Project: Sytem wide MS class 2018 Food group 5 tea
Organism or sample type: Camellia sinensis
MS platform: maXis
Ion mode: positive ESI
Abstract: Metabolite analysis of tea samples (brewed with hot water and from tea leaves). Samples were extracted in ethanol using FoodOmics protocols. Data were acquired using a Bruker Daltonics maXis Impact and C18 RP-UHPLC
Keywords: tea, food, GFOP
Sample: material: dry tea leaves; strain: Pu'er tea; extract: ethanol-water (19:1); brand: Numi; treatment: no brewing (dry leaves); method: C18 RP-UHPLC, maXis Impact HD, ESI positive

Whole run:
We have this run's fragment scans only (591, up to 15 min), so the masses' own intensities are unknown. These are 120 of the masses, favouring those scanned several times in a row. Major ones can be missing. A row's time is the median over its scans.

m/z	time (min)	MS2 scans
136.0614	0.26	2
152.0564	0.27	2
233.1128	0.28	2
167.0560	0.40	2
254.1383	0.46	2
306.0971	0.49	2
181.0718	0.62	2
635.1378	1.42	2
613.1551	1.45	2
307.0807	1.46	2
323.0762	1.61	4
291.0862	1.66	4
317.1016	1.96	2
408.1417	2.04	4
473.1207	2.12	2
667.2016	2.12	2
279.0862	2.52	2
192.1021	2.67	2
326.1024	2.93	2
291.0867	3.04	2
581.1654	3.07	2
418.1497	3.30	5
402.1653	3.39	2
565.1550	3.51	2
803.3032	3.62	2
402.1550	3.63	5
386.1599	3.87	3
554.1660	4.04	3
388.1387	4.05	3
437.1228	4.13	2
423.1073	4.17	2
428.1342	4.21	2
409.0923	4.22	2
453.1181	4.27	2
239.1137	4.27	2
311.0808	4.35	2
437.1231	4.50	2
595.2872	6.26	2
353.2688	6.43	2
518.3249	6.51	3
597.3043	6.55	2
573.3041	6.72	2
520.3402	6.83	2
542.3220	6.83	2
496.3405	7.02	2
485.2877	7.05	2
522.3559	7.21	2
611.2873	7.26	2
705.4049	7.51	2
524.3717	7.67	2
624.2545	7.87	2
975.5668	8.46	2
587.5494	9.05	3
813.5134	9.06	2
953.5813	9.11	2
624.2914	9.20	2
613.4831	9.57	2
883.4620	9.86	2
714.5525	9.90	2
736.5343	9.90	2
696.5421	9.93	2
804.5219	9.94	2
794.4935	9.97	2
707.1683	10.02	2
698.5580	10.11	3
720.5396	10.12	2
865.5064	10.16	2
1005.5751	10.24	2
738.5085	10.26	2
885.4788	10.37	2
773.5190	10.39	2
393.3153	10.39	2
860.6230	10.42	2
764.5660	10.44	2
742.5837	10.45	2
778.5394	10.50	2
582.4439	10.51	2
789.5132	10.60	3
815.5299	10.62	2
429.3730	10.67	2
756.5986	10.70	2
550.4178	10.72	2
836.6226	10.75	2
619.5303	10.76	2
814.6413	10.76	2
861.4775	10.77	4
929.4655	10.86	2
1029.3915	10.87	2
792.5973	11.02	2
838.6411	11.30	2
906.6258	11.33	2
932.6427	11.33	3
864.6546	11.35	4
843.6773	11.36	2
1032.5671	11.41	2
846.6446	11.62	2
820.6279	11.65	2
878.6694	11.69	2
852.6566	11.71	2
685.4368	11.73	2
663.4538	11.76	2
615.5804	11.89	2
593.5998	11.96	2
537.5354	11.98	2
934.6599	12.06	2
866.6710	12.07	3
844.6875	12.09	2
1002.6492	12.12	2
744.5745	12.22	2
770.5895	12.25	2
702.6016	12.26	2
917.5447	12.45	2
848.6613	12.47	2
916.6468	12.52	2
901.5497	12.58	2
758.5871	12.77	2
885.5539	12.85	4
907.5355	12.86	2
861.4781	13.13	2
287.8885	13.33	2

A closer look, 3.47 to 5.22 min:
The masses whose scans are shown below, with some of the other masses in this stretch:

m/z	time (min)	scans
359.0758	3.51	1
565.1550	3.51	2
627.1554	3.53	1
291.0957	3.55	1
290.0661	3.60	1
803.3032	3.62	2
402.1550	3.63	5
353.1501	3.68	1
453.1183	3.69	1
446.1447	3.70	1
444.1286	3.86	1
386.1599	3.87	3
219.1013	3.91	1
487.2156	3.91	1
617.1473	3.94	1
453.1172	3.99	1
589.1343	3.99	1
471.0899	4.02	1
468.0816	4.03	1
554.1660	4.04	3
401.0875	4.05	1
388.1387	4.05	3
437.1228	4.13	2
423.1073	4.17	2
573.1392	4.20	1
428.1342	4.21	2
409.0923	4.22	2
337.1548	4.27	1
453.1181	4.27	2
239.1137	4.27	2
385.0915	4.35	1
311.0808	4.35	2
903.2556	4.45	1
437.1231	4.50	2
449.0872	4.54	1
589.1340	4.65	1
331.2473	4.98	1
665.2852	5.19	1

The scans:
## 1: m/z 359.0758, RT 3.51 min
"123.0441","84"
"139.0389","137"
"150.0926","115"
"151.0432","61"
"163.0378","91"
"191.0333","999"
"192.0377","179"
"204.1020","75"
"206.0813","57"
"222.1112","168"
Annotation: Fragments with one fitting formula: 139.0389 C7H7O3+, 123.0441 C7H7O2+. No formula scored well. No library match.

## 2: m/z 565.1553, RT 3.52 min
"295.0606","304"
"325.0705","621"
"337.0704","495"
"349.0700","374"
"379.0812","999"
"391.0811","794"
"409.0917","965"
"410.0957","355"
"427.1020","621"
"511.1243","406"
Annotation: The ion is C26H29O14+. Confidence 1.00. Likely class: Flavonoids.
Peak assignments: 295.0606 = C17H11O5+; 325.0705 = C18H13O6+; 337.0704 = C19H13O6+; 427.1020 = C22H19O9+ (C4H10O5 lost); 511.1243 = C26H23O11+ (3 H2O lost)

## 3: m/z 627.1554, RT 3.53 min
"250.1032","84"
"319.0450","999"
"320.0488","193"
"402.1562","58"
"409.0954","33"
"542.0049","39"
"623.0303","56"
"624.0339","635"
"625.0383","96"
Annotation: The ion is C27H31O17+. Confidence 1.00. Likely class: Flavonoids.
Peak assignments: 319.0450 = C15H11O8+

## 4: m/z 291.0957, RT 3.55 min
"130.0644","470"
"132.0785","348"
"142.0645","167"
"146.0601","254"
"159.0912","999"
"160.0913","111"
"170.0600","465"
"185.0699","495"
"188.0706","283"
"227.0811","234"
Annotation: [M+H]+ of C14H14N2O5; best candidate, uncertain: Malonyltryptophan, O=C(O)CC(=O)NC(Cc1c[nH]c2ccccc12)C(=O)O. Confidence 0.65. Likely class: Carboxylic acids and derivatives.
Peak assignments: 130.0644 = C9H8N+ (C5H7NO5 lost); 142.0645 = C10H8N+ (C4H7NO5 lost); 146.0601 = C9H8NO+ (C5H7NO4 lost); 159.0912 = C10H11N2+ (C4H4O5 lost); 170.0600 = C11H8NO+ (C3H7NO4 lost); 185.0699 = C11H9N2O+ (C3H6O4 lost); 188.0706 = C11H10NO2+ (C3H5NO3 lost); 227.0811 = C13H11N2O2+ (CH2O2 + H2O lost)
Chance of each structure for C14H14N2O5 [M+H]+: Malonyltryptophan, O=C(O)CC(=O)NC(Cc1c[nH]c2ccccc12)C(=O)O (0.65); other (0.35)

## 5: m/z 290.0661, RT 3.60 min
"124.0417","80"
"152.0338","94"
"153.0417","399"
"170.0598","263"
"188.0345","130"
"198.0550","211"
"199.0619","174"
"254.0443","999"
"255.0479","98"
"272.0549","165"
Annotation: Likely formula C14H11NO6 ([M+H]+, ion C14H12NO6+). Confidence 0.98. Likely class: Benzene and substituted derivatives.
Peak assignments: 152.0338 = C7H6NO3+ (C7H6O3 lost); 153.0417 = C7H7NO3+•; 170.0598 = C11H8NO+ (C3H4O5 lost); 188.0345 = C10H6NO3+ (C4H6O3 lost); 198.0550 = C12H8NO2+ (C2H4O4 lost); 199.0619 = C12H9NO2+•; 254.0443 = C14H8NO4+ (2 H2O lost); 272.0549 = C14H10NO5+ (H2O lost)
Chance of each structure for C14H11NO6 [M+H]+: 5-(3-carboxy-4-hydroxyanilino)-2-hydroxybenzoic acid, O=C(O)c1cc(Nc2ccc(O)c(C(=O)O)c2)ccc1O (0.18); other (0.82)

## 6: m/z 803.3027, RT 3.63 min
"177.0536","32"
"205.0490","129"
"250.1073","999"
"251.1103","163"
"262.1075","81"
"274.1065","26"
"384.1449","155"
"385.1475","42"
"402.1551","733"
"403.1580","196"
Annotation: The ion is C42H47N2O14+. Confidence 0.97. Likely class: Flavonoids.
Peak assignments: 205.0490 = C11H9O4+; 250.1073 = C13H16NO4+; 262.1075 = C14H16NO4+; 384.1449 = C21H22NO6+; 402.1551 = C21H24NO7+

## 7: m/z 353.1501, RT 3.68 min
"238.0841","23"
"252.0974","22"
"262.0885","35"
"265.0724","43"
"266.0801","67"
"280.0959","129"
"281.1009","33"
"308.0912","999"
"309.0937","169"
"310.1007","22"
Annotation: Likely formula C20H20N2O4 ([M+H]+, ion C20H21N2O4+). Confidence 0.85.
Peak assignments: 266.0801 = C16H12NO3+ (C4H9NO lost); 280.0959 = C17H14NO3+ (C3H7NO lost); 308.0912 = C18H14NO4+ (C2H7N lost)

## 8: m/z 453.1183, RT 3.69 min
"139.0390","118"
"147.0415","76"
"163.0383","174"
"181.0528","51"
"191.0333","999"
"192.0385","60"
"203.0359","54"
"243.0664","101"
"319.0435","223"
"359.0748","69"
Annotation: Likely formula C24H20O9 ([M+H]+, ion C24H21O9+). Confidence 0.94. Likely class: Flavonoids.
Peak assignments: 139.0390 = C7H7O3+; 163.0383 = C9H7O3+; 191.0333 = C10H7O4+; 319.0435 = C15H11O8+ (C9H10O lost); 359.0748 = C18H15O8+ (C6H6O lost)
Chance of each structure for C24H20O9 [M+H]+: Cinchonain-Ib, O=C1CC(c2ccc(O)c(O)c2)c2c(cc(O)c3c2OC(c2ccc(O)c(O)c2)C(O)C3)O1 (0.06); O=C1CC(c2ccc(O)cc2)c2c(cc(O)c3c2OC(c2cc(O)c(O)c(O)c2)C(O)C3)O1 (in silico) (0.04); other (0.90)

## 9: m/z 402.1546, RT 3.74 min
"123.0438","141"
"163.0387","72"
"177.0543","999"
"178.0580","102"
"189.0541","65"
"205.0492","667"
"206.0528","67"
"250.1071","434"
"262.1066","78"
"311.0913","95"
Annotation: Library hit: Puerins I-IV; C21H23NO7; [M+H]+; CCN1C(=O)CCC1c1c(O)cc(O)c2c1OC(c1ccc(O)c(O)c1)C(O)C2. Class: Flavonoids.
Peak assignments: 123.0438 = C7H7O2+; 163.0387 = C9H7O3+; 177.0543 = C10H9O3+; 189.0541 = C11H9O3+; 205.0492 = C11H9O4+ (C10H15NO3 lost); 250.1071 = C13H16NO4+ (C8H8O3 lost); 262.1066 = C14H16NO4+ (C7H8O3 lost); 311.0913 = C18H15O5+ (C3H9NO2 lost)

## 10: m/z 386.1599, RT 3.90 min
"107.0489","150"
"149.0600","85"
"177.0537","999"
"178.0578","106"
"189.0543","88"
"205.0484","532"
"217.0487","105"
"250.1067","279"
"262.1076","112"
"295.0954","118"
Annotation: Level 3: related to the [M+H]+ ion of Puerins I-IV, CCN1C(=O)CCC1c1c(O)cc(O)c2c1OC(c1ccc(O)c(O)c1)C(O)C2, with -O (-15.9949 Da). So [M+H]+ of C21H23NO6. Reads as one oxygen fewer (a deoxy form). The link is tentative.
Peak assignments: 107.0489 = C7H7O+; 177.0537 = C10H9O3+; 189.0543 = C11H9O3+ (C10H15NO3 lost); 205.0484 = C11H9O4+ (C10H15NO2 lost); 250.1067 = C13H16NO4+ (C8H8O2 lost); 262.1076 = C14H16NO4+ (C7H8O2 lost); 295.0954 = C18H15O4+ (C3H9NO2 lost)

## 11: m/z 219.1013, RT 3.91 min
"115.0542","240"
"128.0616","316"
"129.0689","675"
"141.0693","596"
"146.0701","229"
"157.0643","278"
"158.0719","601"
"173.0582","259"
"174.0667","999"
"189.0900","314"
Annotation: The ion is C13H15O3+. Confidence 1.00.
Peak assignments: 115.0542 = C9H7+ (C4H8O3 lost); 128.0616 = C10H8+•; 129.0689 = C10H9+ (C3H6O3 lost); 141.0693 = C11H9+ (C2H6O3 lost); 157.0643 = C11H9O+ (C2H6O2 lost); 158.0719 = C11H10O+•; 174.0667 = C11H10O2+•; 189.0900 = C12H13O2+ (CH2O lost)

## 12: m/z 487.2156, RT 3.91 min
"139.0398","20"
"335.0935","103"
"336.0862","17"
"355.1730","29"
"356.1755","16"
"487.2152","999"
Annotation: Tentative composition C21H36NaO11+. Confidence 0.87.
Peak assignments: 335.0935 = C11H20NaO10+ (C10H16O lost); 355.1730 = C16H28NaO7+ (C5H8O4 lost); 487.2152 = precursor
Chance of each structure for C21H36O11 [M+Na]+: CC1(C)C2CC(OC3OC(COC4OCC(O)(CO)C4O)C(O)C(O)C3O)C1(C)CC2O (0.11); C=C(C)C1CCC(C)(O)C(OC2OC(COC3OCC(O)(CO)C3O)C(O)C(O)C2O)C1 (0.08); CC1(C)C2CC(OC3OC(CO)C(OC4OCC(O)(CO)C4O)C(O)C3O)C1(C)CC2O (0.06); C=C(C)C1CCC(C)(O)C(OC2OC(CO)C(OC3OCC(O)(CO)C3O)C(O)C2O)C1 (0.06); other (0.69)

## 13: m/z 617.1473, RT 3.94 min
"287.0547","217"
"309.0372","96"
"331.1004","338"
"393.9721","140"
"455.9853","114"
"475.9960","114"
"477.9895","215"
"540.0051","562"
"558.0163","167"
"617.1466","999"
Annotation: The ion is C27H30NaO15+.

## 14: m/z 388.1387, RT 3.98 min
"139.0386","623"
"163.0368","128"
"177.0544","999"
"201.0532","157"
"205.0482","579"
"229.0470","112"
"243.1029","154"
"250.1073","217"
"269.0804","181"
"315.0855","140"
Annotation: The ion is C20H22NO7+. Confidence 0.99.
Peak assignments: 139.0386 = C7H7O3+; 177.0544 = C10H9O3+; 201.0532 = C12H9O3+ (C8H13NO4 lost); 205.0482 = C11H9O4+ (C9H13NO3 lost); 243.1029 = C18H13N+•; 250.1073 = C13H16NO4+ (C7H6O3 lost); 269.0804 = C16H13O4+ (C4H9NO3 lost); 315.0855 = C17H15O6+ (C3H7NO lost)

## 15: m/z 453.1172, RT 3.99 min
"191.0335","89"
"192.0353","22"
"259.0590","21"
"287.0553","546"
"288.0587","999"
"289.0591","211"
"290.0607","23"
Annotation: The ion is C24H21O9+. This scan alone may not settle the call.

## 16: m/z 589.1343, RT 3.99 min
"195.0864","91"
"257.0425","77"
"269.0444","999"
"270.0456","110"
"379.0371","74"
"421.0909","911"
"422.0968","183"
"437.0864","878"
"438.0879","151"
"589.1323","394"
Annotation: Formula candidates: C31H25O12+, score 0.62. If right, neutral C31H24O12, [M+H]+. Assuming C31H25O12+: assigned ions: 437.0864 C23H17O9+, 421.0909 C23H17O8+, 269.0444 C15H9O5+, 257.0425 C14H9O5+. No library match.

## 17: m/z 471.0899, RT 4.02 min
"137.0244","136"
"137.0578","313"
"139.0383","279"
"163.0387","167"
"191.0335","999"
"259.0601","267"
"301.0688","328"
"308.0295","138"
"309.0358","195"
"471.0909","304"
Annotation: Likely formula C21H20O11 ([M+Na]+, ion C21H20NaO11+). Confidence 0.82.
Peak assignments: 137.0578 = C6H10NaO2+; 139.0383 = C7H7O3+; 163.0387 = C9H7O3+; 191.0335 = C10H7O4+; 259.0601 = C14H11O5+; 308.0295 = C15H9NaO6+•; 309.0358 = C15H10NaO6+ (C6H10O5 lost); 471.0909 = precursor

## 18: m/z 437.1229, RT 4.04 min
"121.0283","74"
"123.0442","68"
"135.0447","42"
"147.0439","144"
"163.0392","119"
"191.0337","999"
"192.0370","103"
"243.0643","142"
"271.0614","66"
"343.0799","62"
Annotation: Likely formula C24H20O8 ([M+H]+, ion C24H21O8+). Confidence 0.98. Likely class: Flavonoids.
Peak assignments: 121.0283 = C7H5O2+; 123.0442 = C7H7O2+; 135.0447 = C8H7O2+; 147.0439 = C9H7O2+; 163.0392 = C9H7O3+; 191.0337 = C10H7O4+; 243.0643 = C14H11O4+ (C10H10O4 lost); 343.0799 = C18H15O7+ (C6H6O lost)

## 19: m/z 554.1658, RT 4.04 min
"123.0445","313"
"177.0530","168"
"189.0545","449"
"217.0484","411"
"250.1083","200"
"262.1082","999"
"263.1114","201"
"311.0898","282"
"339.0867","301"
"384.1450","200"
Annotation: [M+H]+ of C28H27NO11; best candidate, uncertain: Purines I-IV gallate, CCN1C(=O)CCC1c1c(O)cc(O)c2c1OC(c1ccc(O)c(O)c1)C(OC(=O)c1cc(O)c(O)c(O)c1)C2. Confidence 0.68. Likely class: Flavonoids.
Peak assignments: 123.0445 = C7H7O2+; 189.0545 = C11H9O3+; 217.0484 = C12H9O4+; 250.1083 = C13H16NO4+; 262.1082 = C14H16NO4+; 311.0898 = C18H15O5+; 339.0867 = C19H15O6+; 384.1450 = C21H22NO6+ (C7H6O5 lost)
Chance of each structure for C28H27NO11 [M+H]+: Purines I-IV gallate, CCN1C(=O)CCC1c1c(O)cc(O)c2c1OC(c1ccc(O)c(O)c1)C(OC(=O)c1cc(O)c(O)c(O)c1)C2 (0.68); other (0.32)

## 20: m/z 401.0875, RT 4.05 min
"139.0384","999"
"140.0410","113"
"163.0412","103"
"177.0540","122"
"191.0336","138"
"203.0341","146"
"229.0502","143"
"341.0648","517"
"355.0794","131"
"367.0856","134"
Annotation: Likely formula C20H16O9 ([M+H]+, ion C20H17O9+). Confidence 0.85.
Peak assignments: 139.0384 = C7H7O3+; 177.0540 = C10H9O3+; 191.0336 = C10H7O4+; 203.0341 = C11H7O4+ (C9H10O5 lost); 229.0502 = C13H9O4+ (C7H8O5 lost); 341.0648 = C18H13O7+ (C2H4O2 lost); 355.0794 = C19H15O7+ (CH2O2 lost)
Chance of each structure for C20H16O9 [M+H]+: Theaflagallin, O=c1cc(C2Oc3cc(O)cc(O)c3CC2O)cc2cc(O)c(O)c(O)c2c1O (0.47); O=c1ccc2c(C3Oc4cc(O)cc(O)c4CC3O)cc(O)c(O)c2c(O)c1O (0.19); other (0.34)

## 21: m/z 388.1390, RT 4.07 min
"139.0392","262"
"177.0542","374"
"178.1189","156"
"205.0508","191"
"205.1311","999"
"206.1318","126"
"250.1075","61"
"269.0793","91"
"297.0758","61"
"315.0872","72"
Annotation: Tentative composition C20H22NO7+.

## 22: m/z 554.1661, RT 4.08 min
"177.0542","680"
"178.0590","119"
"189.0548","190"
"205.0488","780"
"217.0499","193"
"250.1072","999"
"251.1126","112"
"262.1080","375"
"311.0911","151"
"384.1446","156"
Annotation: Tentative: Purines I-IV gallate (C28H27NO11, [M+H]+), Oc1cc(O)c(C2CCC(=O)N2CC)c2c1CC(OC(=O)c1cc(O)c(O)c(O)c1)C(c1ccc(O)c(O)c1)O2, or a close isomer.
Peak assignments: 177.0542 = C10H9O3+; 189.0548 = C11H9O3+; 205.0488 = C11H9O4+; 250.1072 = C13H16NO4+; 262.1080 = C14H16NO4+; 384.1446 = C21H22NO6+ (C7H6O5 lost)

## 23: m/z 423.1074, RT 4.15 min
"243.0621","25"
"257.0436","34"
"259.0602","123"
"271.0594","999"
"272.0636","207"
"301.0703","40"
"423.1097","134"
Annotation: Likely formula C23H18O8 ([M+H]+, ion C23H19O8+). Confidence 0.93.
Peak assignments: 259.0602 = C14H11O5+ (C9H8O3 lost); 271.0594 = C15H11O5+ (C8H8O3 lost); 423.1097 = precursor

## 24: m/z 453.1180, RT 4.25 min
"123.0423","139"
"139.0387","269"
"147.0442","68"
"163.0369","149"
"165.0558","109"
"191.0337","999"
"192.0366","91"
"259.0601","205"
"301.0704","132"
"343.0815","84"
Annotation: [M+H]+ of C24H20O9; best candidate, uncertain: Cinchonain-Ib, O=C1CC(c2ccc(O)c(O)c2)c2c(cc(O)c3c2OC(c2ccc(O)c(O)c2)C(O)C3)O1. Confidence 0.64. Likely class: Flavonoids.
Peak assignments: 139.0387 = C7H7O3+; 147.0442 = C9H7O2+; 191.0337 = C10H7O4+; 259.0601 = C14H11O5+ (C10H10O4 lost); 301.0704 = C16H13O6+ (C8H8O3 lost); 343.0815 = C18H15O7+ (C6H6O2 lost)
Chance of each structure for C24H20O9 [M+H]+: Cinchonain-Ib, O=C1CC(c2ccc(O)c(O)c2)c2c(cc(O)c3c2OC(c2ccc(O)c(O)c2)C(O)C3)O1 (0.64); cinchonain Id, O=C1CC(c2ccc(O)c(O)c2)c2c(O)cc3c(c2O1)CC(O)C(c1ccc(O)c(O)c1)O3 (0.05); O=C1CC(c2ccc(O)c(O)c2)c2c(cc3c(c2O)CC(O)C(c2ccc(O)c(O)c2)O3)O1 (0.04); other (0.27)

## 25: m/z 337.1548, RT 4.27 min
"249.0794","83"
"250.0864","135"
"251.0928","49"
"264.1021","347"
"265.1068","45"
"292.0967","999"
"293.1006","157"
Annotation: Likely formula C20H20N2O3 ([M+H]+, ion C20H21N2O3+). Confidence 0.81.
Peak assignments: 250.0864 = C16H12NO2+ (C4H9NO lost); 264.1021 = C17H14NO2+ (C3H7NO lost); 292.0967 = C18H14NO3+ (C2H7N lost)

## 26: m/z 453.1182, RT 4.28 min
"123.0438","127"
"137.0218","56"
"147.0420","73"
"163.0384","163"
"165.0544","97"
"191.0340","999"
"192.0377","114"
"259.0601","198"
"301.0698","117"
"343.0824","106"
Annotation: [M+H]+ of C24H20O9; best candidate, uncertain: Cinchonain-Ib, O=C1CC(c2ccc(O)c(O)c2)c2c(cc(O)c3c2OC(c2ccc(O)c(O)c2)C(O)C3)O1. Confidence 0.66. Likely class: Flavonoids.
Peak assignments: 123.0438 = C7H7O2+; 163.0384 = C9H7O3+; 165.0544 = C9H9O3+; 191.0340 = C10H7O4+; 259.0601 = C14H11O5+ (C10H10O4 lost); 301.0698 = C16H13O6+ (C8H8O3 lost); 343.0824 = C18H15O7+ (C6H6O2 lost)
Chance of each structure for C24H20O9 [M+H]+: Cinchonain-Ib, O=C1CC(c2ccc(O)c(O)c2)c2c(cc(O)c3c2OC(c2ccc(O)c(O)c2)C(O)C3)O1 (0.66); cinchonain Id, O=C1CC(c2ccc(O)c(O)c2)c2c(O)cc3c(c2O1)CC(O)C(c1ccc(O)c(O)c1)O3 (0.05); O=C1CC(c2ccc(O)c(O)c2)c2c(cc3c(c2O)CC(O)C(c2ccc(O)c(O)c2)O3)O1 (0.04); other (0.25)

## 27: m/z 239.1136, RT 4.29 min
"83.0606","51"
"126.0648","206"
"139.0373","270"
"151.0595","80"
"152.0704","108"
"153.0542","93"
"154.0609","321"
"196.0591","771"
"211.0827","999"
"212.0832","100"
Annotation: [M+H]+ of C10H14N4O3; best candidate, uncertain: 8-Ethoxycaffeine, CCOc1nc2c(c(=O)n(C)c(=O)n2C)n1C. Confidence 0.69. Likely class: Imidazopyrimidines.
Peak assignments: 83.0606 = C4H7N2+ (C6H8N2O3 lost); 139.0373 = C5H5N3O2+•; 152.0704 = C8H10NO2+ (C2H5N3O lost); 153.0542 = C8H9O3+ (C2H6N4 lost); 154.0609 = C6H8N3O2+ (C4H7NO lost); 196.0591 = C7H8N4O3+•; 211.0827 = C8H11N4O3+ (C2H4 lost)
Chance of each structure for C10H14N4O3 [M+H]+: 8-Ethoxycaffeine, CCOc1nc2c(c(=O)n(C)c(=O)n2C)n1C (0.69); other (0.31)

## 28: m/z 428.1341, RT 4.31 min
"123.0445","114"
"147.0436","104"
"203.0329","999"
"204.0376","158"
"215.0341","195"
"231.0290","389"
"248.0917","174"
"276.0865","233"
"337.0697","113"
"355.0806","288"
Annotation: Likely formula C22H21NO8 ([M+H]+, ion C22H22NO8+). Confidence 0.91.
Peak assignments: 123.0445 = C7H7O2+; 147.0436 = C9H7O2+; 203.0329 = C11H7O4+; 215.0341 = C12H7O4+; 231.0290 = C12H7O5+ (C10H15NO3 lost); 248.0917 = C13H14NO4+ (C9H8O4 lost); 276.0865 = C14H14NO5+ (C8H8O3 lost); 337.0697 = C19H13O6+ (C3H9NO2 lost); 355.0806 = C19H15O7+ (C3H7NO lost)

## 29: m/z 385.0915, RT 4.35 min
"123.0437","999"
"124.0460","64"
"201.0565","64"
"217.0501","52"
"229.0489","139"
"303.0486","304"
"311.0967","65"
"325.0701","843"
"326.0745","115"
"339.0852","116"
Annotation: The ion is C20H17O8+. Confidence 0.97.
Peak assignments: 123.0437 = C7H7O2+; 217.0501 = C12H9O4+ (C8H8O4 lost); 229.0489 = C13H9O4+ (C7H8O4 lost); 303.0486 = C15H11O7+ (C5H6O lost); 325.0701 = C18H13O6+ (C2H4O2 lost); 339.0852 = C19H15O6+ (CH2O2 lost)

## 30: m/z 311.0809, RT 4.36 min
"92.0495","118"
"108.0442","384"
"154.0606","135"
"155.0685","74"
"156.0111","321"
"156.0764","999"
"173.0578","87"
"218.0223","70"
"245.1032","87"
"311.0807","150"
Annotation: [M+H]+ of C12H14N4O4S, probably Sulfadimethoxine, COc1cc(NS(=O)(=O)c2ccc(N)cc2)nc(OC)n1. Confidence 0.79. Likely class: Benzene and substituted derivatives.
Peak assignments: 92.0495 = C6H6N+ (*c1ccc(N)cc1); 108.0442 = C6H6NO+; 154.0606 = C6H8N3O2+ (*Nc1cc(OC)nc(OC)n1); 156.0111 = C6H6NO2S+ (*S(=O)(=O)c1ccc(N)cc1); 156.0764 = C6H10N3O2+ (*Nc1cc(OC)nc(OC)n1); 218.0223 = C6H8N3O4S+ (*S(=O)(=O)Nc1cc(OC)nc(OC)n1); 245.1032 = C12H13N4O2+ (H2O2S lost); 311.0807 = precursor
Chance of each structure for C12H14N4O4S [M+H]+: Sulfadimethoxine, COc1cc(NS(=O)(=O)c2ccc(N)cc2)nc(OC)n1 (0.79); sulphamoprine, COc1cc(OC)nc(NS(=O)(=O)c2ccc(N)cc2)n1 (0.09); Sulfadoxine, COc1ncnc(NS(=O)(=O)c2ccc(N)cc2)c1OC (0.05); other (0.07)

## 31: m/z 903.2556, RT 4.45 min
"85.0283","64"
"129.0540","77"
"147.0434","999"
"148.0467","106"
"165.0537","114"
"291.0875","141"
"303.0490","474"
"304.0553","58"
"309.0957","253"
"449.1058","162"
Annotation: The ion is C42H47O22+. Confidence 0.99. Likely class: Flavonoids.
Peak assignments: 85.0283 = C4H5O2+; 129.0540 = C6H9O3+; 147.0434 = C9H7O2+; 165.0537 = C9H9O3+; 291.0875 = C15H15O6+; 303.0490 = C15H11O7+; 309.0957 = C15H17O7+; 449.1058 = C21H21O11+

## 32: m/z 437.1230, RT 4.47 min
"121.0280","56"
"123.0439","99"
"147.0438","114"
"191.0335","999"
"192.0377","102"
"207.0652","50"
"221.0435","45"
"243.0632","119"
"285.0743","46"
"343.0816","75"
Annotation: Likely formula C24H20O8 ([M+H]+, ion C24H21O8+). Confidence 0.99. Likely class: Flavonoids.
Peak assignments: 121.0280 = C7H5O2+; 123.0439 = C7H7O2+; 147.0438 = C9H7O2+; 191.0335 = C10H7O4+; 207.0652 = C11H11O4+; 221.0435 = C11H9O5+; 285.0743 = C16H13O5+ (C8H8O3 lost); 343.0816 = C18H15O7+ (C6H6O lost)

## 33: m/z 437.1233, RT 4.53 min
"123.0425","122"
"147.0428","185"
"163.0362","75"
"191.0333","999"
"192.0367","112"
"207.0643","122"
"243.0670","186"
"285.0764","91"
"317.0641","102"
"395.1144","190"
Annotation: Likely formula C24H20O8 ([M+H]+, ion C24H21O8+). Confidence 0.97. Likely class: Flavonoids.
Peak assignments: 191.0333 = C10H7O4+; 207.0643 = C11H11O4+; 285.0764 = C16H13O5+ (C8H8O3 lost); 317.0641 = C16H13O7+ (C8H8O lost)

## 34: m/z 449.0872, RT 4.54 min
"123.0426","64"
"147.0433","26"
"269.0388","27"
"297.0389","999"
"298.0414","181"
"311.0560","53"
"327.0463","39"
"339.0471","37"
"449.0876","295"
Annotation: [M+H]+ of C24H16O9, probably Mururin A, O=c1cc2oc3cc4c(c5oc(O)cc(c2cc1O)c35)CC(O)C(c1ccc(O)c(O)c1)O4. Confidence 0.78. Likely class: Flavonoids.
Peak assignments: 297.0389 = C16H9O6+ (C8H8O3 lost); 311.0560 = C17H11O6+ (C7H6O3 lost); 449.0876 = precursor
Chance of each structure for C24H16O9 [M+H]+: Mururin A, O=c1cc2oc3cc4c(c5oc(O)cc(c2cc1O)c35)CC(O)C(c1ccc(O)c(O)c1)O4 (0.78); other (0.22)

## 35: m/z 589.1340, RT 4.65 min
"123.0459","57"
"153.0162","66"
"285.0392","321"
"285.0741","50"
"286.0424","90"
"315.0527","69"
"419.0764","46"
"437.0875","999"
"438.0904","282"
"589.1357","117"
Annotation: Likely formula C31H24O12 ([M+H]+, ion C31H25O12+). Confidence 0.81.
Peak assignments: 285.0392 = C15H9O6+; 285.0741 = C16H13O5+; 419.0764 = C23H15O8+ (C8H10O4 lost); 437.0875 = C23H17O9+ (C8H8O3 lost); 589.1357 = precursor

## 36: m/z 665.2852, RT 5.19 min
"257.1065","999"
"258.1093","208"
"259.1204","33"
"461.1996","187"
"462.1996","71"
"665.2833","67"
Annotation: Tentative composition C40H37N6O4+. Confidence 0.58.
Peak assignments: 257.1065 = C18H13N2+; 461.1996 = C34H25N2+; 665.2833 = precursor
Chance of each structure for C40H36N6O4 [M+H]+: Asperazine, O=C1NC(Cc2c[nH]c3c(C45CC6C(=O)NC(Cc7ccccc7)C(=O)N6C4Nc4ccccc45)cccc23)C(=O)NC1Cc1ccccc1 (0.16); Luchunazine D, O=C1NC(Cc2c(-c3cccc4c(CC5NC(=O)C(Cc6ccccc6)NC5=O)c[nH]c34)[nH]c3ccccc23)C(=O)NC1Cc1ccccc1 (0.14); O=C1NC(Cc2c[nH]c3c(-n4cc(CC5NC(=O)C(Cc6ccccc6)NC5=O)c5ccccc54)cccc23)C(=O)NC1Cc1ccccc1 (in silico) (0.03); other (0.67)

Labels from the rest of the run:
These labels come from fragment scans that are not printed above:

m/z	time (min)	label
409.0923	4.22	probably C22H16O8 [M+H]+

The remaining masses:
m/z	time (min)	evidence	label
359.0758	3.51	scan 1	unlabelled
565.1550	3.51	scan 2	C26H29O14+
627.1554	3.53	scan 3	C27H31O17+
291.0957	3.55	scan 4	tentatively Malonyltryptophan, C14H14N2O5 [M+H]+
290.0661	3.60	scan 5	probably C14H11NO6 [M+H]+
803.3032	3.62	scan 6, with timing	probably [2M+H]+ of the molecule that gives 402.1550 (putatively Puerins I-IV)
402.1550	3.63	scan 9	putatively Puerins I-IV, C21H23NO7 [M+H]+
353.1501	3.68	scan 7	probably C20H20N2O4 [M+H]+
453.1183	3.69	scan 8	probably C24H20O9 [M+H]+
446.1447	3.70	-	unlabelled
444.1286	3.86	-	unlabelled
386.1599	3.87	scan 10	probably C21H23NO6 [M+H]+
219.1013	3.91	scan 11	C13H15O3+
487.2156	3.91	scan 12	tentatively C21H36NaO11+
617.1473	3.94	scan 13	probably C27H30NaO15+
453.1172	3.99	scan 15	probably C24H21O9+
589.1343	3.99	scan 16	unlabelled
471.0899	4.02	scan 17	probably C21H20O11 [M+Na]+
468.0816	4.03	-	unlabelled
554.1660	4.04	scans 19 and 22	tentatively Purines I-IV gallate, C28H27NO11 [M+H]+
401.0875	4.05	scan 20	probably C20H16O9 [M+H]+
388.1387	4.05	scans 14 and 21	C20H22NO7+
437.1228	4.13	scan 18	probably C24H20O8 [M+H]+
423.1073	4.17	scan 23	probably C23H18O8 [M+H]+
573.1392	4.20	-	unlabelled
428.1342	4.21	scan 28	probably C22H21NO8 [M+H]+
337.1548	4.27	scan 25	probably C20H20N2O3 [M+H]+
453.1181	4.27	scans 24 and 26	tentatively Cinchonain-Ib, C24H20O9 [M+H]+
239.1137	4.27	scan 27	tentatively 8-Ethoxycaffeine, C10H14N4O3 [M+H]+
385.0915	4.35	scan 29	C20H17O8+
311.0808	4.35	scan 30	likely Sulfadimethoxine, C12H14N4O4S [M+H]+, often an added standard
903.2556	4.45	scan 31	C42H47O22+
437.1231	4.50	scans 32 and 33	probably C24H20O8 [M+H]+
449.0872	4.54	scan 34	likely Mururin A, C24H16O9 [M+H]+
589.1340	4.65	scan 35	probably C31H24O12 [M+H]+
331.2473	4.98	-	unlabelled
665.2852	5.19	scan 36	tentatively C40H37N6O4+

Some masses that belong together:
- At 3.63 min, 2 masses probably come from one molecule, putatively Puerins I-IV (C21H23NO7): 402.1550 [M+H]+ and 803.3032 [2M+H]+.